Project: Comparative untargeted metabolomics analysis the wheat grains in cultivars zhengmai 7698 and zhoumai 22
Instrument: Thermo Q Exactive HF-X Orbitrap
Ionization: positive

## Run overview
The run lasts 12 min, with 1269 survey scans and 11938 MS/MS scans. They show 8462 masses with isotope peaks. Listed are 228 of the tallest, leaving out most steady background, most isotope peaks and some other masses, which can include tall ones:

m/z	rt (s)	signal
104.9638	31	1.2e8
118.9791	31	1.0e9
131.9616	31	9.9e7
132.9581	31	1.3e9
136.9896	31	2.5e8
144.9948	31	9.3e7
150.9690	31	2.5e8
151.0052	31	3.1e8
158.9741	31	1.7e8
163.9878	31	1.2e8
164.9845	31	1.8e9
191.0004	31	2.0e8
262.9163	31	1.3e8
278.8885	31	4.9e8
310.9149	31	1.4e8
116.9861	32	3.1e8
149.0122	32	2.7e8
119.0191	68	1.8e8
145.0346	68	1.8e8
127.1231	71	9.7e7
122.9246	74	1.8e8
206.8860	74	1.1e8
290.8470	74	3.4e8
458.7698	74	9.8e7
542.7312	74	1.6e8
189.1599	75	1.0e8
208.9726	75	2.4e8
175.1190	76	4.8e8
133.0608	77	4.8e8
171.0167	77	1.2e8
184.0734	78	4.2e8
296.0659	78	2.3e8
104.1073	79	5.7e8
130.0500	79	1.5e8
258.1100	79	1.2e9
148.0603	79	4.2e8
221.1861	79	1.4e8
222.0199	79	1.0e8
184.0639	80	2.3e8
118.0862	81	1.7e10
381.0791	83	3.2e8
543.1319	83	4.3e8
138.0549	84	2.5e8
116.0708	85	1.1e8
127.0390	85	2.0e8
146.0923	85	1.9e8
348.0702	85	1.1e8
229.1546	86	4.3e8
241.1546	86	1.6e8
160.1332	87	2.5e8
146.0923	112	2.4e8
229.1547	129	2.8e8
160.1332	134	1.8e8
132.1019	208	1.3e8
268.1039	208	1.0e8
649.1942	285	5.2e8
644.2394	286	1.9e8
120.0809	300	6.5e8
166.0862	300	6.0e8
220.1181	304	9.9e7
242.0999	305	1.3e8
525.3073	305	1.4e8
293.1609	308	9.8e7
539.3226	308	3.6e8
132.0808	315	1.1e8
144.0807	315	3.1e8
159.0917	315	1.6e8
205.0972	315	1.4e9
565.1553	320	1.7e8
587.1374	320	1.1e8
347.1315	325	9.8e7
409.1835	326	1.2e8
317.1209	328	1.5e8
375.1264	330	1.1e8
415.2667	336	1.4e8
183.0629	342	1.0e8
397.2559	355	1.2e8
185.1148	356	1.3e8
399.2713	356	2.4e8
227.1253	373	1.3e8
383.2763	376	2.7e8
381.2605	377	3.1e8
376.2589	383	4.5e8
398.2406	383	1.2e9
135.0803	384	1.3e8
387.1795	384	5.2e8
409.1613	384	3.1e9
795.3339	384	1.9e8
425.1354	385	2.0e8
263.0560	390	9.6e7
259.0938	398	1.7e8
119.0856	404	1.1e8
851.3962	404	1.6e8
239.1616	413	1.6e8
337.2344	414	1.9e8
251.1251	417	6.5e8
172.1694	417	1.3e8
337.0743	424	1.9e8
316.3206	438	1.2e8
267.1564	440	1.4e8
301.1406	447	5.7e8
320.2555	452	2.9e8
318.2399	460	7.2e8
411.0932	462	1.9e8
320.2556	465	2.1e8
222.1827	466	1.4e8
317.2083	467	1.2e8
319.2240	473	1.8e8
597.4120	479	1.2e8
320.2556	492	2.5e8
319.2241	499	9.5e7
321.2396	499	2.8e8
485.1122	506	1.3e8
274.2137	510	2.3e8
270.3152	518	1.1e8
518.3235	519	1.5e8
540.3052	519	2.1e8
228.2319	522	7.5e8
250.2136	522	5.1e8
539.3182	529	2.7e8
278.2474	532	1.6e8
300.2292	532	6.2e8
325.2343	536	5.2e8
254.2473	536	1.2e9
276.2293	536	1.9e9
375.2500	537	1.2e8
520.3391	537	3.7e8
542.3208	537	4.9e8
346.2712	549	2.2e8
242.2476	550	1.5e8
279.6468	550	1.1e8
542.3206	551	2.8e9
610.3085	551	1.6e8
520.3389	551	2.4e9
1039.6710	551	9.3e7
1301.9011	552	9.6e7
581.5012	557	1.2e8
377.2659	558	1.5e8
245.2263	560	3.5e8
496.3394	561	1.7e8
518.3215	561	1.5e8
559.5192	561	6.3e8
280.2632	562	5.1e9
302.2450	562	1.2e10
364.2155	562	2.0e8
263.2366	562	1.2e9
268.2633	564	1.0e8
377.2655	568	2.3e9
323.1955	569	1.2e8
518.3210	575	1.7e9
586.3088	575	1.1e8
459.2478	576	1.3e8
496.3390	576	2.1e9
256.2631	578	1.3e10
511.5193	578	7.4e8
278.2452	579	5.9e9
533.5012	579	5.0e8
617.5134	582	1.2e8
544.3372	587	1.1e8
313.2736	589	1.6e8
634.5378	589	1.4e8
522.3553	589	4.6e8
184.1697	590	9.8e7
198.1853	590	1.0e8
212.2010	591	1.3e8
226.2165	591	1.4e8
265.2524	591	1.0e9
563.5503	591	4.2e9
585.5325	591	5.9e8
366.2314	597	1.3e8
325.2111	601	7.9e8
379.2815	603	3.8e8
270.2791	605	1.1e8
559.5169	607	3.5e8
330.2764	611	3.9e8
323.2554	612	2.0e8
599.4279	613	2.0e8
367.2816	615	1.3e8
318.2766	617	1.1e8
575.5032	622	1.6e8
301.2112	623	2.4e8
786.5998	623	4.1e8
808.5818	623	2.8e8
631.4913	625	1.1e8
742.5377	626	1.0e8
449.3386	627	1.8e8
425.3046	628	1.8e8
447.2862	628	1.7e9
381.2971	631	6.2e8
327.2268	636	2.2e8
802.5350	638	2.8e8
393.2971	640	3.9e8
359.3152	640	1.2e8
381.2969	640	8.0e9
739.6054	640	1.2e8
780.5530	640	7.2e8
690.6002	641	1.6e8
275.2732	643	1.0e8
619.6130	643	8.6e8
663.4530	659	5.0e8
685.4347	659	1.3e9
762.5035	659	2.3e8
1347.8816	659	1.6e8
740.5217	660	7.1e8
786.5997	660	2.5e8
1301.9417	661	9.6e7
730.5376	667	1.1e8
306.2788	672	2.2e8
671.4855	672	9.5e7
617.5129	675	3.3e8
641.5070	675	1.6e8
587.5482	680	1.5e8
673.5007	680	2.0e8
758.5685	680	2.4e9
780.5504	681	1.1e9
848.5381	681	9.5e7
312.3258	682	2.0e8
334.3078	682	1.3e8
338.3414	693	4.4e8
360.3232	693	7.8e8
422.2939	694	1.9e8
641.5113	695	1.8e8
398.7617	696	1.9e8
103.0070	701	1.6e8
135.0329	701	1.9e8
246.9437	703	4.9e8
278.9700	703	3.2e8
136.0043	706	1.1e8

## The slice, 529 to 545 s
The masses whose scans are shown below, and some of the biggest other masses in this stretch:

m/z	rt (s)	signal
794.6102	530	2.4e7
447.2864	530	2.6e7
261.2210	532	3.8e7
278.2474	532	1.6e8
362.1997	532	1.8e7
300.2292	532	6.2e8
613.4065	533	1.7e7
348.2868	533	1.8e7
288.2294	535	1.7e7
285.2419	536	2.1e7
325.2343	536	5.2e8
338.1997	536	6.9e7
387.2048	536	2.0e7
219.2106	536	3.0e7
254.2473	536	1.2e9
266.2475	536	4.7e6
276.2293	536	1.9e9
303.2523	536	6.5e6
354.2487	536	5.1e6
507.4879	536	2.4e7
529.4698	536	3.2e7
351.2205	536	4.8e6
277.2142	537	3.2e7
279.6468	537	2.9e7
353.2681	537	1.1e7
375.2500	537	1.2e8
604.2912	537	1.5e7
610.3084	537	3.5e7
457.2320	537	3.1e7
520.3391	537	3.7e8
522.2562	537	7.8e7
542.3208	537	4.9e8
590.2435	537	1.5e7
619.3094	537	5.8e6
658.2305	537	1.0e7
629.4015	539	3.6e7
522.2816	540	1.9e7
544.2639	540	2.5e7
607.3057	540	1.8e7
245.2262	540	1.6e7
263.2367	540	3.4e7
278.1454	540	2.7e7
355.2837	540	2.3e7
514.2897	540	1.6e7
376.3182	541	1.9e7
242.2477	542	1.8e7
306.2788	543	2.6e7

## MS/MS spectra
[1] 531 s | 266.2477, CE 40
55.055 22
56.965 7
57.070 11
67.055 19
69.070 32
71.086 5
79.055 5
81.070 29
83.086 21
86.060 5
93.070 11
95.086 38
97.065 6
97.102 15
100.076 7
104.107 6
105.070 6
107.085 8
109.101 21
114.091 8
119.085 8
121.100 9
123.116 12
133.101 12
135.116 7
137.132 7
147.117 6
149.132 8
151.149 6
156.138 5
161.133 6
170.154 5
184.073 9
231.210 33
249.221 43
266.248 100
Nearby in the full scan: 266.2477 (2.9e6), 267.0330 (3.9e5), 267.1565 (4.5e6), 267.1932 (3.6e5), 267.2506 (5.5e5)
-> Composition C17H32NO+; not identified further.
Assigned peaks:
  m/z 55.055 C4H7+
  m/z 57.070 C4H9+
  m/z 67.055 C5H7+
  m/z 69.070 C5H9+
  m/z 71.086 C5H11+
  m/z 79.055 C6H7+
  m/z 81.070 C6H9+
  m/z 83.086 C6H11+
  m/z 86.060 C4H8NO+
  m/z 93.070 C7H9+
  m/z 95.086 C7H11+
  m/z 97.065 C6H9O+
  m/z 97.102 C7H13+
  m/z 100.076 C5H10NO+
  m/z 104.107 C5H14NO+
  m/z 105.070 C8H9+
  m/z 107.085 C8H11+
  m/z 109.101 C8H13+
  m/z 114.091 C6H12NO+
  m/z 119.085 C9H11+
  m/z 123.116 C9H15+
  m/z 133.101 C10H13+
  m/z 135.116 C10H15+
  m/z 137.132 C10H17+
  m/z 149.132 C11H17+
  m/z 151.149 C11H19+
  m/z 156.138 C9H18NO+
  m/z 170.154 C10H20NO+
  m/z 231.210 C17H27+
  m/z 249.221 C17H29O+
  m/z 266.248 precursor

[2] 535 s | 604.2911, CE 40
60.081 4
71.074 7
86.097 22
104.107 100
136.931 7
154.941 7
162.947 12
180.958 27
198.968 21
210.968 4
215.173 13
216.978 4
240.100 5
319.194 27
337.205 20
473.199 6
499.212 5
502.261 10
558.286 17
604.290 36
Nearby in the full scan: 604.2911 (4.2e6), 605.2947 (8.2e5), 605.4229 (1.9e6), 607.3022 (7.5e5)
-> Losses from the precursor: CH2O2 to 558.286. By mass alone: 104.107 C5H14NO+, 86.097 C5H12N+. Often a marker: 104.107 (choline), 86.097 (leucine or isoleucine immonium); isomers are possible.

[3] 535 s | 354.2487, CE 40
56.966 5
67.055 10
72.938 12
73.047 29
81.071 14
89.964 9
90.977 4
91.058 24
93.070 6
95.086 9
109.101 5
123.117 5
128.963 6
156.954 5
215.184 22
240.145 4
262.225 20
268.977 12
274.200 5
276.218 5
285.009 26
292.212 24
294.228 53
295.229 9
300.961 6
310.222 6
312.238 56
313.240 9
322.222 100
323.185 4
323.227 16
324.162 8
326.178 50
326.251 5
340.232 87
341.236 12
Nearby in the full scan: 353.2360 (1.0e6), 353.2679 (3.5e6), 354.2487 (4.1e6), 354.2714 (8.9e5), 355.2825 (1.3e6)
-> Best ion formula, uncertain: C16H36NO7+. The call may need more than this one scan.

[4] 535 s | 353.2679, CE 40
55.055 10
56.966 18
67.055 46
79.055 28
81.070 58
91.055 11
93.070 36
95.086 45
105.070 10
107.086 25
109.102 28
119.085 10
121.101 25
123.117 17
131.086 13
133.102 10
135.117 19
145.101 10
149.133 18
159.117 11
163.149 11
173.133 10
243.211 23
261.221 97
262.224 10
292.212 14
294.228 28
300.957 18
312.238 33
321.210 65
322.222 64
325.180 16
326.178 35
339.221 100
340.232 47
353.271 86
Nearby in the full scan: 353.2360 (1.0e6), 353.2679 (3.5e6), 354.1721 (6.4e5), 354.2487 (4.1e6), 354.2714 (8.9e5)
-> Best ion formula, uncertain: C21H37O4+.
Assigned peaks:
  m/z 55.055 C4H7+
  m/z 67.055 C5H7+
  m/z 79.055 C6H7+
  m/z 81.070 C6H9+
  m/z 91.055 C7H7+
  m/z 93.070 C7H9+
  m/z 95.086 C7H11+
  m/z 105.070 C8H9+
  m/z 107.086 C8H11+
  m/z 109.102 C8H13+
  m/z 119.085 C9H11+
  m/z 121.101 C9H13+
  m/z 123.117 C9H15+
  m/z 131.086 C10H11+
  m/z 133.102 C10H13+
  m/z 135.117 C10H15+
  m/z 145.101 C11H13+
  m/z 149.133 C11H17+
  m/z 159.117 C12H15+
  m/z 163.149 C12H19+
  m/z 173.133 C13H17+
  m/z 243.211 C18H27+
  m/z 261.221 C18H29O+
  m/z 353.271 precursor

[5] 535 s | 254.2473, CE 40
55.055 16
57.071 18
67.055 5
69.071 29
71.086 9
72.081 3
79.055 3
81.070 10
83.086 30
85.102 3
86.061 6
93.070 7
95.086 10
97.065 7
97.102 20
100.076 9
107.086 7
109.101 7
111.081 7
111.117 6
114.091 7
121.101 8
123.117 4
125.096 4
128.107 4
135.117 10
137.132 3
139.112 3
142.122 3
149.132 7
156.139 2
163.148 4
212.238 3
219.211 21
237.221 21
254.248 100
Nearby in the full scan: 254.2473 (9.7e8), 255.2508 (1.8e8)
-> Composition C16H32NO+; not identified further.
Assigned peaks:
  m/z 55.055 C4H7+
  m/z 57.071 C4H9+
  m/z 67.055 C5H7+
  m/z 69.071 C5H9+
  m/z 71.086 C5H11+
  m/z 72.081 C4H10N+
  m/z 79.055 C6H7+
  m/z 81.070 C6H9+
  m/z 83.086 C6H11+
  m/z 85.102 C6H13+
  m/z 86.061 C4H8NO+
  m/z 93.070 C7H9+
  m/z 95.086 C7H11+
  m/z 97.065 C6H9O+
  m/z 97.102 C7H13+
  m/z 100.076 C5H10NO+
  m/z 107.086 C8H11+
  m/z 109.101 C8H13+
  m/z 111.081 C7H11O+
  m/z 111.117 C8H15+
  m/z 114.091 C6H12NO+
  m/z 121.101 C9H13+
  m/z 123.117 C9H15+
  m/z 125.096 C8H13O+
  m/z 128.107 C7H14NO+
  m/z 135.117 C10H15+
  m/z 137.132 C10H17+
  m/z 139.112 C9H15O+
  m/z 156.139 C9H18NO+
  m/z 212.238 C14H30N+
  m/z 219.211 C16H27+
  m/z 237.221 C16H29O+
  m/z 254.248 precursor

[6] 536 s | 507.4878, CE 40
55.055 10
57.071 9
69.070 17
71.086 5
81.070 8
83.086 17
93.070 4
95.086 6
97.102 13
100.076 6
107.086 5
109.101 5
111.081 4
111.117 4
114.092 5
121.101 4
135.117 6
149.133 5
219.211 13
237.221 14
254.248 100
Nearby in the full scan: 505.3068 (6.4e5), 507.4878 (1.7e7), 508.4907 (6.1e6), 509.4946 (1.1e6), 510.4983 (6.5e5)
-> Comes out with scan 5, and together they fit one molecule, C16H31NO, as [M+H]+ there and [2M+H]+ here. That would make the ion C32H63N2O2+.
Assigned peaks:
  m/z 55.055 C4H7+
  m/z 57.071 C4H9+
  m/z 69.070 C5H9+
  m/z 71.086 C5H11+
  m/z 81.070 C6H9+
  m/z 83.086 C6H11+
  m/z 93.070 C7H9+
  m/z 95.086 C7H11+
  m/z 97.102 C7H13+
  m/z 100.076 C5H10NO+
  m/z 107.086 C8H11+
  m/z 109.101 C8H13+
  m/z 111.081 C7H11O+
  m/z 111.117 C8H15+
  m/z 114.092 C6H12NO+
  m/z 121.101 C9H13+
  m/z 135.117 C10H15+
  m/z 149.133 C11H17+
  m/z 219.211 C16H27+
  m/z 237.221 C16H29O+
  m/z 254.248 C16H32NO+

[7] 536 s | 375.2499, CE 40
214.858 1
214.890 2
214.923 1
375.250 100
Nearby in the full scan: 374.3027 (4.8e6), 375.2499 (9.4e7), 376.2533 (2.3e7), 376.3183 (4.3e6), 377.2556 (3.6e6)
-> Best ion formula, uncertain: C21H36NaO4+. Another ion of the same compound would help confirm this.

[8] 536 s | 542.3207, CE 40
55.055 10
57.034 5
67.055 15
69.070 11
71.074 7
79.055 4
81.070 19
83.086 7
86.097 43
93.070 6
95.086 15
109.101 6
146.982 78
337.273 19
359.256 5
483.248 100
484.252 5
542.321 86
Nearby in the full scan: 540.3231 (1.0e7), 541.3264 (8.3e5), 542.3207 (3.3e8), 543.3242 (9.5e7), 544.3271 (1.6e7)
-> Likely the lipid LPC 18:2 (C26H50NO7P, [M+Na]+).
Assigned peaks:
  m/z 55.055 C4H7+
  m/z 57.034 C3H5O+
  m/z 67.055 C5H7+
  m/z 69.070 C5H9+
  m/z 79.055 C6H7+
  m/z 81.070 C6H9+
  m/z 83.086 C6H11+
  m/z 86.097 C5H12N+
  m/z 93.070 C7H9+
  m/z 95.086 C7H11+
  m/z 109.101 C8H13+
  m/z 146.982 C2H5NaO4P+
  m/z 359.256 C21H36NaO3+
  m/z 483.248 C23H41NaO7P+
  m/z 542.321 precursor

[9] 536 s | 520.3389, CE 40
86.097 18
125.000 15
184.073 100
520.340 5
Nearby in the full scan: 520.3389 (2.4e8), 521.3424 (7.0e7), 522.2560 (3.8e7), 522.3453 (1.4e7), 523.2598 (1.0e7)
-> Appears at about the same time as scan 8, and the two masses fit one molecule, C26H50NO7P, as [M+Na]+ there and [M+H]+ here. Level 3: LPC 18:2 | C26H50NO7P | [M+H]+.
Assigned peaks:
  m/z 86.097 C5H12N+
  m/z 125.000 C2H6O4P+
  m/z 184.073 C5H15NO4P+
  m/z 520.340 precursor

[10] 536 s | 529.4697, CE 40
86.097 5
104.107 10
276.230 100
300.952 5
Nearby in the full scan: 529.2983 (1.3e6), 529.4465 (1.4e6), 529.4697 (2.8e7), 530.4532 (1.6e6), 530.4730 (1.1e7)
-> Elutes with scan 5, and the two masses fit one molecule, C16H31NO, as [M+H]+ there and [2M+Na]+ here. A weak lead: FA 16:1 amide, C16H31NO, [2M+Na]+. Another ion of the same compound would help confirm this.
Assigned peaks:
  m/z 86.097 C5H12N+
  m/z 104.107 C5H14NO+
  m/z 276.230 C16H31NNaO+

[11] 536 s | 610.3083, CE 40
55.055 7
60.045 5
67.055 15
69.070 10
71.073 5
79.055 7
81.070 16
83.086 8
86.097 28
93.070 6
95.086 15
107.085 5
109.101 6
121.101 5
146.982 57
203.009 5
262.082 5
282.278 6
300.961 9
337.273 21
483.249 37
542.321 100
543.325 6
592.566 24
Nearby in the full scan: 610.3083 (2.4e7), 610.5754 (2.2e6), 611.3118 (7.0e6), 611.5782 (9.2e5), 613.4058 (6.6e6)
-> By mass alone: 121.101 C9H13+, 109.101 C8H13+, 95.086 C7H11+, 93.070 C7H9+, 86.097 C5H12N+, 83.086 C6H11+, 81.070 C6H9+, 79.055 C6H7+, 69.070 C5H9+, 67.055 C5H7+, 60.045 C2H6NO+, 55.055 C4H7+. Often a marker: 86.097 (leucine or isoleucine immonium); isomers are possible.

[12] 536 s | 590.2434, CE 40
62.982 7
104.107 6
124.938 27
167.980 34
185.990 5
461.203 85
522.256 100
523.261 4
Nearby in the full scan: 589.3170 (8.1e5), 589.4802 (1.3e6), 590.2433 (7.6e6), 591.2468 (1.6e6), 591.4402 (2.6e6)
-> Losses from the precursor: C5H7NO3 to 461.203. By mass alone: 104.107 C5H14NO+.

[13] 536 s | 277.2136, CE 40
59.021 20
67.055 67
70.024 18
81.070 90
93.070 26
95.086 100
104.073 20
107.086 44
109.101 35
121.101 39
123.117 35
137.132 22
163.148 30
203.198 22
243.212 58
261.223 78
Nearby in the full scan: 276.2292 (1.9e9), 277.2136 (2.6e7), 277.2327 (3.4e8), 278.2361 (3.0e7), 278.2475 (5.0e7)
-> Best ion formula, uncertain: C18H29O2+. The spectrum may be mixed.
Assigned peaks:
  m/z 67.055 C5H7+
  m/z 81.070 C6H9+
  m/z 93.070 C7H9+
  m/z 95.086 C7H11+
  m/z 107.086 C8H11+
  m/z 109.101 C8H13+
  m/z 121.101 C9H13+
  m/z 123.117 C9H15+
  m/z 137.132 C10H17+
  m/z 163.148 C12H19+

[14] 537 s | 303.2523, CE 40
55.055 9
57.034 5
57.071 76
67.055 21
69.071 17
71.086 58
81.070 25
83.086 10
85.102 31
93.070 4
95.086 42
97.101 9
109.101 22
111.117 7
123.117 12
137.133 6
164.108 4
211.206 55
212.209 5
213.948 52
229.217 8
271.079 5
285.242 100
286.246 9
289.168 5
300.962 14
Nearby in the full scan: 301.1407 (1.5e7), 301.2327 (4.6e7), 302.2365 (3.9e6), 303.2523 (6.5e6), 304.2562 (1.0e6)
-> MG 14:0, C17H34O4, [M+H]+ (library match).
Assigned peaks:
  m/z 55.055 C4H7+
  m/z 57.034 C3H5O+
  m/z 57.071 C4H9+
  m/z 67.055 C5H7+
  m/z 69.071 C5H9+
  m/z 71.086 C5H11+
  m/z 81.070 C6H9+
  m/z 83.086 C6H11+
  m/z 85.102 C6H13+
  m/z 95.086 C7H11+
  m/z 97.101 C7H13+
  m/z 109.101 C8H13+
  m/z 111.117 C8H15+
  m/z 123.117 C9H15+
  m/z 137.133 C10H17+
  m/z 211.206 C14H27O+
  m/z 229.217 C14H29O2+
  m/z 285.242 C17H33O3+

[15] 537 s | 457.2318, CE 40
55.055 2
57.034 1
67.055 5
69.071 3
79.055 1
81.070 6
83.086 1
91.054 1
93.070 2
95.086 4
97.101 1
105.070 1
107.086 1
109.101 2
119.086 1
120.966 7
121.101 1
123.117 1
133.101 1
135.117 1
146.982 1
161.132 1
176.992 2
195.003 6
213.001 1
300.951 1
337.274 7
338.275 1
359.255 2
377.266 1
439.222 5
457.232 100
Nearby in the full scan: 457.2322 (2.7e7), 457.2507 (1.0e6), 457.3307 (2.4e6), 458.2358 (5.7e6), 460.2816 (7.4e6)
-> [M+Na]+ of LPA 18:2, C21H39O7P.
Assigned peaks:
  m/z 55.055 C4H7+
  m/z 57.034 C3H5O+
  m/z 67.055 C5H7+
  m/z 69.071 C5H9+
  m/z 79.055 C6H7+
  m/z 81.070 C6H9+
  m/z 83.086 C6H11+
  m/z 91.054 C7H7+
  m/z 93.070 C7H9+
  m/z 95.086 C7H11+
  m/z 97.101 C7H13+
  m/z 105.070 C8H9+
  m/z 107.086 C8H11+
  m/z 109.101 C8H13+
  m/z 119.086 C9H11+
  m/z 121.101 C9H13+
  m/z 123.117 C9H15+
  m/z 133.101 C10H13+
  m/z 135.117 C10H15+
  m/z 146.982 C2H5NaO4P+
  m/z 161.132 C12H17+
  m/z 176.992 C3H7NaO5P+
  m/z 195.003 C3H9NaO6P+
  m/z 337.274 C19H38NaO3+
  m/z 359.255 C21H36NaO3+
  m/z 377.266 C21H38NaO4+
  m/z 439.222 C21H37NaO6P+
  m/z 457.232 precursor

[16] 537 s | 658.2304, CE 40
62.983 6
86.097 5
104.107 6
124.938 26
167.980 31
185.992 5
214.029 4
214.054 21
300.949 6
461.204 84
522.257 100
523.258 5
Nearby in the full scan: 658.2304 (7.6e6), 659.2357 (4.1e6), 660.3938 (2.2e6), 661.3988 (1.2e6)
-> By mass alone: 104.107 C5H14NO+, 86.097 C5H12N+.

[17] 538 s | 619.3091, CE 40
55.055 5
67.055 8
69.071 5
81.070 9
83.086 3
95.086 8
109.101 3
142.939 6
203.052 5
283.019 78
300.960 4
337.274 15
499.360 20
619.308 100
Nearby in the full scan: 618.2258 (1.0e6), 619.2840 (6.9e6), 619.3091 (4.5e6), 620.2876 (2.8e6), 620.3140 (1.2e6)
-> By mass alone: 95.086 C7H11+, 81.070 C6H9+, 69.071 C5H9+, 67.055 C5H7+, 55.055 C4H7+. The spectrum may be mixed.

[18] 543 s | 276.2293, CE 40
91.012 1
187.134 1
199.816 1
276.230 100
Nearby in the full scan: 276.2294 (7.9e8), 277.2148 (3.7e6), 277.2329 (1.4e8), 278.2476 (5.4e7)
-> Appears at about the same time as scan 10, and together they fit one molecule, C16H31NO, as [2M+Na]+ there and [M+Na]+ here. So this ion is probably C16H31NNaO+.

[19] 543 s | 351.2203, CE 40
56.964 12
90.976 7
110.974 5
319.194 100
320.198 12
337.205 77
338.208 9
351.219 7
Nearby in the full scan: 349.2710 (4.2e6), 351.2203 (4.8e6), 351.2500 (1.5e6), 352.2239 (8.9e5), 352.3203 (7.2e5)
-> Losses from the precursor: CH4O to 319.194. Tentative formulas, best first: C17H35O5S+ 0.35.

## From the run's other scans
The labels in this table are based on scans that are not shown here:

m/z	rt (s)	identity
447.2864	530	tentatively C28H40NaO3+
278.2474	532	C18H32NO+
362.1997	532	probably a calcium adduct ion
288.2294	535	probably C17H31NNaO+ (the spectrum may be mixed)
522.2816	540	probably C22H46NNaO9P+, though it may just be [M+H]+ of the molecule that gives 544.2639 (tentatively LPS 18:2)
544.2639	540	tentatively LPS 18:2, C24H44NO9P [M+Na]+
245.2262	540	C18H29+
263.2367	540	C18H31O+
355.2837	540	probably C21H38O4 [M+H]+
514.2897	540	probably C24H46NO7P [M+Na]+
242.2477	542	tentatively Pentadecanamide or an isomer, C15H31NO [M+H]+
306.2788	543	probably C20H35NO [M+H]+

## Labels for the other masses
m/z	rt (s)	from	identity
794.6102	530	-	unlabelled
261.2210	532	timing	probably [M+H-NH3]+ of the molecule that gives 278.2474 (C18H31NO)
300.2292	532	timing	probably [M+Na]+ of the molecule that gives 278.2474 (C18H31NO)
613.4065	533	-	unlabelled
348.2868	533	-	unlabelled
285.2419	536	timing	probably [M+H-H2O]+ of the molecule that gives 303.2523 (putatively MG 14:0)
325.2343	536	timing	probably [M+Na]+ of the molecule that gives 303.2523 (putatively MG 14:0)
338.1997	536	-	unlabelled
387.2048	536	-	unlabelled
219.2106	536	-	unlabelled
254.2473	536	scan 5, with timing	probably [M+H]+ of the molecule that gives 529.4698 (tentatively FA 16:1 amide), usually a lab contaminant
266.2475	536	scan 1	C17H32NO+
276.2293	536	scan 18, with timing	probably [M+Na]+ of the molecule that gives 529.4698 (tentatively FA 16:1 amide), usually a lab contaminant
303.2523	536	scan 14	putatively MG 14:0, C17H34O4 [M+H]+
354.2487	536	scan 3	tentatively C16H36NO7+
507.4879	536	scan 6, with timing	probably [2M+H]+ of the molecule that gives 529.4698 (tentatively FA 16:1 amide), usually a lab contaminant
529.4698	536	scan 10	tentatively FA 16:1 amide, C16H31NO [2M+Na]+, usually a lab contaminant
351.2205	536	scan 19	unlabelled
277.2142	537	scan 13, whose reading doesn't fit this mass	unlabelled
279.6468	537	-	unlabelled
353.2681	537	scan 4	tentatively C21H37O4+
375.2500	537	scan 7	tentatively C21H36NaO4+
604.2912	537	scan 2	unlabelled
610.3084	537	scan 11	unlabelled
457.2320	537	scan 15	LPA 18:2, C21H39O7P [M+Na]+
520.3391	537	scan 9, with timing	probably [M+H]+ of the molecule that gives 542.3208 (likely LPC 18:2)
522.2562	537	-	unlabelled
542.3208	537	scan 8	likely LPC 18:2, C26H50NO7P [M+Na]+
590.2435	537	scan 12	unlabelled
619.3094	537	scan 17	unlabelled
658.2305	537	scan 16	unlabelled
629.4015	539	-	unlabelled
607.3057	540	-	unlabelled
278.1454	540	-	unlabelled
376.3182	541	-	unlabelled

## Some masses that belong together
- At 532 s, 3 masses probably come from one molecule, C18H31NO: 278.2474 [M+H]+, 300.2292 [M+Na]+ and 261.2210 [M+H-NH3]+.
- At 536 s, 3 masses probably come from one molecule, putatively MG 14:0 (C17H34O4): 303.2523 [M+H]+, 325.2343 [M+Na]+ and 285.2419 [M+H-H2O]+.
- At 536 s, 4 masses probably come from one molecule, tentatively FA 16:1 amide (C16H31NO), usually a lab contaminant: 529.4698 [2M+Na]+, 254.2473 [M+H]+, 276.2293 [M+Na]+ and 507.4879 [2M+H]+.
- At 537 s, 2 masses probably come from one molecule, likely LPC 18:2 (C26H50NO7P): 542.3208 [M+Na]+ and 520.3391 [M+H]+.